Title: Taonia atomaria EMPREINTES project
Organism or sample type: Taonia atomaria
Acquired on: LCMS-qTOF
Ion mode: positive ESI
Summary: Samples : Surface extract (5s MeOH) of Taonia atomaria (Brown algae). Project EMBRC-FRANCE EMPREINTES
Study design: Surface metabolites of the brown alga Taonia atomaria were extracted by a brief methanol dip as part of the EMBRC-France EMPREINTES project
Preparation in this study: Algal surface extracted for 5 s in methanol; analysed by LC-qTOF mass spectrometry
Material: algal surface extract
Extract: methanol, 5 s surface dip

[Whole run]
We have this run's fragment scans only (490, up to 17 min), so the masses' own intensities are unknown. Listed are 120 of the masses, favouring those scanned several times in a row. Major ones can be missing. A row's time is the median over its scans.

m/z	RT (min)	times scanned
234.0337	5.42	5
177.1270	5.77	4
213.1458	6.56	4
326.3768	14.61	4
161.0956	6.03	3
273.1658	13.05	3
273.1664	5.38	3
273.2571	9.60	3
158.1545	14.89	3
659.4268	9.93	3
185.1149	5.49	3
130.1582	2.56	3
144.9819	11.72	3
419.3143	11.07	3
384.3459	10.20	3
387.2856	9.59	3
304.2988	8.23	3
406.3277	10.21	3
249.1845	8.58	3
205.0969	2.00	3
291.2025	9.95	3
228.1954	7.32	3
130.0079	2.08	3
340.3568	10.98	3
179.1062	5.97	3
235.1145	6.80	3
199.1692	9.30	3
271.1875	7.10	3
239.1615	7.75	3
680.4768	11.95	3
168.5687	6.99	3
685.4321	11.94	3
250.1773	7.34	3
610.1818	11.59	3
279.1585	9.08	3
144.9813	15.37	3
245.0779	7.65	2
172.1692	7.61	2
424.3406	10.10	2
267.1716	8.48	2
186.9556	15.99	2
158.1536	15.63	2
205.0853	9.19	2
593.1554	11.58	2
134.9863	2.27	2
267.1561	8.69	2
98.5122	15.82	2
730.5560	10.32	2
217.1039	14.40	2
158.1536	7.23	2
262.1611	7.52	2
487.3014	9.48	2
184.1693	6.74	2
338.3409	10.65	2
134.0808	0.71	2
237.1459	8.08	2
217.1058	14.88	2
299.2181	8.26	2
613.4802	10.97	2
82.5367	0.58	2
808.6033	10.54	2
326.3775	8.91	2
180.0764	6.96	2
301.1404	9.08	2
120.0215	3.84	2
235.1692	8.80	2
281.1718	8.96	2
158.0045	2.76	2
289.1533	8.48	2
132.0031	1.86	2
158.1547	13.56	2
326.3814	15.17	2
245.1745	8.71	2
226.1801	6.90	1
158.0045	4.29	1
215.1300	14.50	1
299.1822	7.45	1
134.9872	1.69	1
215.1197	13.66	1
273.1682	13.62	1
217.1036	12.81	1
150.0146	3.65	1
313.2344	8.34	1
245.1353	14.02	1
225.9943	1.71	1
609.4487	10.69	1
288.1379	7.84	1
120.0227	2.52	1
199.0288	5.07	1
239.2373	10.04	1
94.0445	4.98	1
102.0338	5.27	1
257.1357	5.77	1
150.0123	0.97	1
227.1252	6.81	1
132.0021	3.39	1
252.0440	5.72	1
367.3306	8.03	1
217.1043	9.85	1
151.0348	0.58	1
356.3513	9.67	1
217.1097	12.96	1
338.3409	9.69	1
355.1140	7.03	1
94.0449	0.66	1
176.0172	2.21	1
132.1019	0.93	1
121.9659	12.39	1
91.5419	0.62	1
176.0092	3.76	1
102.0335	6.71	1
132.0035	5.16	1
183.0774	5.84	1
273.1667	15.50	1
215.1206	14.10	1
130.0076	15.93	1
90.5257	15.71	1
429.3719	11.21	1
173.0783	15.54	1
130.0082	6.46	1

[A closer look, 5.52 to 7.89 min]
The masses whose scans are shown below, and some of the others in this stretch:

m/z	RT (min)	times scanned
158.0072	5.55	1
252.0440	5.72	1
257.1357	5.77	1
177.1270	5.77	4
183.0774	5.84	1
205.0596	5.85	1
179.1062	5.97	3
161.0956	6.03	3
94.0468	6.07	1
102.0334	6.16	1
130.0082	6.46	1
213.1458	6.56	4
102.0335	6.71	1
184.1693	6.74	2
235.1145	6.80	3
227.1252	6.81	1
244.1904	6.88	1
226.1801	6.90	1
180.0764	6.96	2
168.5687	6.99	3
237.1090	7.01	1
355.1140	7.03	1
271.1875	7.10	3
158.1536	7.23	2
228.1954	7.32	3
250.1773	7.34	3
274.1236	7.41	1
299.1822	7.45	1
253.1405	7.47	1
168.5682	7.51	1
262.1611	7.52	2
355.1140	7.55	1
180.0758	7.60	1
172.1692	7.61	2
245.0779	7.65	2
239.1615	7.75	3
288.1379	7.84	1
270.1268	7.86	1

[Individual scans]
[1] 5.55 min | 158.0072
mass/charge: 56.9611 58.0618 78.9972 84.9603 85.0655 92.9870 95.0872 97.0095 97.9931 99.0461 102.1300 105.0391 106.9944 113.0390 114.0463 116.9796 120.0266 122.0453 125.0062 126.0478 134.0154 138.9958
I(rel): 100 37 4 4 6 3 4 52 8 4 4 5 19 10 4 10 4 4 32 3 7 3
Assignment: No confident formula. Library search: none.

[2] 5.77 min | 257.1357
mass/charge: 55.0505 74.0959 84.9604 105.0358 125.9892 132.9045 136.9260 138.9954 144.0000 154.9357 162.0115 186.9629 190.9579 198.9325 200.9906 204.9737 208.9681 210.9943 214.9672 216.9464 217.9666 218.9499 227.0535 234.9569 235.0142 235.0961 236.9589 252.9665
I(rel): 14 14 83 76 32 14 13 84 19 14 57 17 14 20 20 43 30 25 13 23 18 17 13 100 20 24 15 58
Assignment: Low-mass fragments fit 74.0959 C4H12N+. No confident formula. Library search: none.

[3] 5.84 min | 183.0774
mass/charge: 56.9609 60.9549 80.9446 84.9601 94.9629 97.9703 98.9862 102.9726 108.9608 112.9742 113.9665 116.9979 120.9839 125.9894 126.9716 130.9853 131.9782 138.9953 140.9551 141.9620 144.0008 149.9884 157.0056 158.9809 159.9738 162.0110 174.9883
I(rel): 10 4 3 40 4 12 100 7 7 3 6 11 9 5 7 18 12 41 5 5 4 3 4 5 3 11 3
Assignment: C6H16O4P+; most likely C6H15O4P as [M+H]+. No structure assigned. Much of the strong signal is not assigned to this ion.

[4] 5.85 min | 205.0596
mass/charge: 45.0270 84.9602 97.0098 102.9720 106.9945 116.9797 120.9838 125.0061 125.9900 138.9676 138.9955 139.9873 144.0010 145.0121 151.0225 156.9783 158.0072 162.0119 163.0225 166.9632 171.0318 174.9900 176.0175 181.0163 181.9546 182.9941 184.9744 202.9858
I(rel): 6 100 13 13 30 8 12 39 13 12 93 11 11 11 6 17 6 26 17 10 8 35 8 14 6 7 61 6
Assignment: Elutes with scan 3, and together they fit one molecule, C6H15O4P, as [M+H]+ there and [M+Na]+ here. That would make the ion C6H15NaO4P+.

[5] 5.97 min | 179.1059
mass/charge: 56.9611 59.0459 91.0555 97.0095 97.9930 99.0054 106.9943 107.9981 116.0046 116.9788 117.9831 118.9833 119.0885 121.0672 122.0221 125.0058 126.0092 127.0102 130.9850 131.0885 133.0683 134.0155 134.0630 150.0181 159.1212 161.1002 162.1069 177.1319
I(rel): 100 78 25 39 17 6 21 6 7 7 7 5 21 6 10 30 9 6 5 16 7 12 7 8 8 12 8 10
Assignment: C11H15O2+; most likely C11H14O2 as [M+H]+. No structure assigned. Much of the strong signal is not assigned to this ion.

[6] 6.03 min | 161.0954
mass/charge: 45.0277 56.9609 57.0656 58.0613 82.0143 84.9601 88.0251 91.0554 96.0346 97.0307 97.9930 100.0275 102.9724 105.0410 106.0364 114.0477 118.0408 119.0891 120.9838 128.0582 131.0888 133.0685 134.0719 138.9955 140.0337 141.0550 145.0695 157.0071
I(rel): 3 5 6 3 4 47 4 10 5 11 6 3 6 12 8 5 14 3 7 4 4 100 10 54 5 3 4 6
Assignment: Elutes with scan 5, and together they fit one molecule, C11H14O2, as [M+H]+ there and [M+H-H2O]+ here. That would make the ion C11H13O+.

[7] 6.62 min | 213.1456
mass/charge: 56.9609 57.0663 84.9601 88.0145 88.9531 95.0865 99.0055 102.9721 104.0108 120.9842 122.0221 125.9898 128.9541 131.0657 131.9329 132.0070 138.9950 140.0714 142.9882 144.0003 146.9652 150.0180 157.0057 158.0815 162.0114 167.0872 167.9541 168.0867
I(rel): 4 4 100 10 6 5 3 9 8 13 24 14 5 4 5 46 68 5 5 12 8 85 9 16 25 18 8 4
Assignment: Ion formula probably C12H21O3+. The call may need more than this one scan. Much of the strong signal is not assigned to this ion.

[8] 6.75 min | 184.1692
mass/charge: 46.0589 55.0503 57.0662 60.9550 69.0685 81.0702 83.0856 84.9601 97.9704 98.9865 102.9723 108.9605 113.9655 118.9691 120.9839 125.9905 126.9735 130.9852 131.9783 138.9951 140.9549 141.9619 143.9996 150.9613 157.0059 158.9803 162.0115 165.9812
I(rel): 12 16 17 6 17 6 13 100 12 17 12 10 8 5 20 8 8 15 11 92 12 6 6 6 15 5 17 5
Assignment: Low-mass fragments fit 83.0856 C6H11+, 81.0702 C6H9+. No confident formula. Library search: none.

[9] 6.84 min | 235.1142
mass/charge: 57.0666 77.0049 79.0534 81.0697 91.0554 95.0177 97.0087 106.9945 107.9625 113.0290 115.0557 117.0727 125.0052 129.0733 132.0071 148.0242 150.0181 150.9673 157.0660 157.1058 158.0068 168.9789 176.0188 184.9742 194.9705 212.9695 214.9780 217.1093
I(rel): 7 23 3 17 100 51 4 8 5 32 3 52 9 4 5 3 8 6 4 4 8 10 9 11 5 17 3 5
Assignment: Ion formula probably C14H19OS+.
Peak assignments: 125.0052 = C6H5OS+ loss of C8H14; 117.0727 = C6H13S+ loss of C8H6O; 91.0554 = C7H7+ loss of C7H12OS; 81.0697 = C6H9+ loss of C8H10OS; 77.0049 = C2H5OS+ loss of C12H14

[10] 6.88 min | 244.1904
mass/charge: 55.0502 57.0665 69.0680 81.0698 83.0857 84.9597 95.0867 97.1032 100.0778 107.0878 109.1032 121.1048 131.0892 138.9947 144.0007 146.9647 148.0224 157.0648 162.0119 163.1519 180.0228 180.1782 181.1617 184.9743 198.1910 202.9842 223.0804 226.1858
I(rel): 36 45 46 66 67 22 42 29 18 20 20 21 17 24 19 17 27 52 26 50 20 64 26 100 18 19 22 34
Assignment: Ion formula C13H26NO3+; adduct and structure open. A better scan would help confirm this. Much of the strong signal is not assigned to this ion.

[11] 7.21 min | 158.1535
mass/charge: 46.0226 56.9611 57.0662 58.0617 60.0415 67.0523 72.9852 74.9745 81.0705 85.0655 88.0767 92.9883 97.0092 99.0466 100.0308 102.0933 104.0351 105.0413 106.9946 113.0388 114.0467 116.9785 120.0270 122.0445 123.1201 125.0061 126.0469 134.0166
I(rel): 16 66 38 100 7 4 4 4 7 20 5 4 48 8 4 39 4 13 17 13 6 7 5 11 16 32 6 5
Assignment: Low-mass fragments fit 88.0767 C4H10NO+, 85.0655 C5H9O+. No confident formula. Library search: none.

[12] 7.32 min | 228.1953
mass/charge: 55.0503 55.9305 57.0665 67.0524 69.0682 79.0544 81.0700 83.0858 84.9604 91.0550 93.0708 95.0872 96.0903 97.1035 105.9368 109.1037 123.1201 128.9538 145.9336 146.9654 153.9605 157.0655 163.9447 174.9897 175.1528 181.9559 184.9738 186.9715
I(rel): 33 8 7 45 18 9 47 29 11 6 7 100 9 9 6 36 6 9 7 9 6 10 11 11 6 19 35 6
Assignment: Ion formula C13H26NO2+; adduct and structure open. Much of the strong signal is not assigned to this ion.

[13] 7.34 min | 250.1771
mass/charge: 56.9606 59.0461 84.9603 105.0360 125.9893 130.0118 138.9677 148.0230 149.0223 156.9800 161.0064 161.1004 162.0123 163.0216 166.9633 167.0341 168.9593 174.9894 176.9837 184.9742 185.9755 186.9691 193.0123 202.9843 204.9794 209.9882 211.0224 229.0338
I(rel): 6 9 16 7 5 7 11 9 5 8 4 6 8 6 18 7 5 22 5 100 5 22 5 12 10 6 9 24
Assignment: Ion formula C13H25NNaO2+; adduct and structure open. This ion alone may not settle the call. Much of the strong signal is not assigned to this ion.

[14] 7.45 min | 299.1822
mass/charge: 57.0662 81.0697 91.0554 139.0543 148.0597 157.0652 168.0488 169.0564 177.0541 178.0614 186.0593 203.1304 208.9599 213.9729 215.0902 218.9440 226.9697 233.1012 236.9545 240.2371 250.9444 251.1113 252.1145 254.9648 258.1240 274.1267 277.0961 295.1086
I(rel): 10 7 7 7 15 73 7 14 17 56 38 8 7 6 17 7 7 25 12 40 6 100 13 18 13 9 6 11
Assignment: Low-mass fragments fit 91.0554 C7H7+, 81.0697 C6H9+. No confident formula. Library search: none.

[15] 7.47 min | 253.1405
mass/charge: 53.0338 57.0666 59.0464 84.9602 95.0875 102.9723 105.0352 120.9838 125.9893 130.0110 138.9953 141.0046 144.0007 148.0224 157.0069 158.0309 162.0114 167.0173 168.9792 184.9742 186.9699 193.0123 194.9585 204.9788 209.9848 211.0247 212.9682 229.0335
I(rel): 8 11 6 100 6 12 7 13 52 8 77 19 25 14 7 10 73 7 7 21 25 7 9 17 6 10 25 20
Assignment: Ion formula probably C12H22NaO4+. The call may need more than this one scan. Much of the strong signal is not assigned to this ion.

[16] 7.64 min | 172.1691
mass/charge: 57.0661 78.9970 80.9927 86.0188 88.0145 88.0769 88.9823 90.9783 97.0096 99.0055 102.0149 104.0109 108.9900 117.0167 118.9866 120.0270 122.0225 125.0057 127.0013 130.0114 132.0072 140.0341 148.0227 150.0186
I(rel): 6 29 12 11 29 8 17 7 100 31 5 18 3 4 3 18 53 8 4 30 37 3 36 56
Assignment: Ion formula probably C10H22NO+. Much of the strong signal is not assigned to this ion.

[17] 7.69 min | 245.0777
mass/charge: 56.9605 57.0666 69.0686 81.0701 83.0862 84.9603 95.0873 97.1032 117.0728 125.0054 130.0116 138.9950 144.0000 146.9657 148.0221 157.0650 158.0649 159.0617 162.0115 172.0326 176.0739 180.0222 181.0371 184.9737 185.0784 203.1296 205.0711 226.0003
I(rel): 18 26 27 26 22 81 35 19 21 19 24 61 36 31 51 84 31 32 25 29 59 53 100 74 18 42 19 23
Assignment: Ion formula probably C12H14NaO4+. A better scan would help confirm this. Much of the strong signal is not assigned to this ion.

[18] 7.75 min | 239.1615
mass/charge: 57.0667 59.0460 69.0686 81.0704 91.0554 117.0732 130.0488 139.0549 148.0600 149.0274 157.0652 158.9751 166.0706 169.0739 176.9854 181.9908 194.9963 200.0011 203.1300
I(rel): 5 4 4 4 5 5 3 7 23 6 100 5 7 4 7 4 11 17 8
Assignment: Ion formula probably C14H23O3+. The call may need more than this one scan. Much of the strong signal is not assigned to this ion.

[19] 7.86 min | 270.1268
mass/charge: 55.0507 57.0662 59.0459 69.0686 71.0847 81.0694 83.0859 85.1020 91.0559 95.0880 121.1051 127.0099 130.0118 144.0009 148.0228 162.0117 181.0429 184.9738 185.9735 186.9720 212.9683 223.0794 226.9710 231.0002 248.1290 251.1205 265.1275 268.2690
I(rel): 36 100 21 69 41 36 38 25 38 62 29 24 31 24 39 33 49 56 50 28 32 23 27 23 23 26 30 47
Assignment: Low-mass fragments fit 85.1020 C6H13+, 83.0859 C6H11+, 71.0847 C5H11+. No confident formula. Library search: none.

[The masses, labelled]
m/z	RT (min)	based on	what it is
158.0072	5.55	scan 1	unassigned
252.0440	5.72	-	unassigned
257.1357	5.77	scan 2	unassigned
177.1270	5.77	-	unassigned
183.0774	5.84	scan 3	probably C6H15O4P [M+H]+ (the spectrum may be mixed)
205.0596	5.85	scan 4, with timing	probably [M+Na]+ of the molecule that gives 183.0774 (C6H15O4P)
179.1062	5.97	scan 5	probably C11H14O2 [M+H]+ (the spectrum may be mixed)
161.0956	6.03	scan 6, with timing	probably [M+H-H2O]+ of the molecule that gives 179.1062 (C11H14O2)
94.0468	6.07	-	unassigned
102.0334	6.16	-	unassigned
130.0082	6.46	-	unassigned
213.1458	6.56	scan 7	tentatively C12H21O3+ (the spectrum may be mixed)
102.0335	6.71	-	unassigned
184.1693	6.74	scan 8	unassigned
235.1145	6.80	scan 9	tentatively C14H19OS+
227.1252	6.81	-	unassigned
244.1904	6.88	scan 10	probably C13H26NO3+ (the spectrum may be mixed)
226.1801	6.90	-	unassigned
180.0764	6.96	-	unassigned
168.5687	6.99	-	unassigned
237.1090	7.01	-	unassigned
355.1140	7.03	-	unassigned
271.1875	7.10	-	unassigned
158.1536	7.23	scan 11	unassigned
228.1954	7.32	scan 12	probably C13H26NO2+ (the spectrum may be mixed)
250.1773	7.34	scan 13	probably C13H25NNaO2+ (the spectrum may be mixed)
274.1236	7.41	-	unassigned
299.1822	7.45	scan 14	unassigned
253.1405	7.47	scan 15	tentatively C12H22NaO4+ (the spectrum may be mixed)
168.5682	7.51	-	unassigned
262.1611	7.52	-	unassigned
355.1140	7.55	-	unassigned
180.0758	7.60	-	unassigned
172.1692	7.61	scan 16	tentatively C10H22NO+ (the spectrum may be mixed)
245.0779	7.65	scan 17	tentatively C12H14NaO4+ (the spectrum may be mixed)
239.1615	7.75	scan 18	tentatively C14H23O3+ (the spectrum may be mixed)
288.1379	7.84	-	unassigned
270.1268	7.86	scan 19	unassigned

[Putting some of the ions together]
- At 5.84 min, 2 masses probably come from one molecule, C6H15O4P: 183.0774 [M+H]+ and 205.0596 [M+Na]+.
- At 5.97 min, 2 masses probably come from one molecule, C11H14O2: 179.1062 [M+H]+ and 161.0956 [M+H-H2O]+.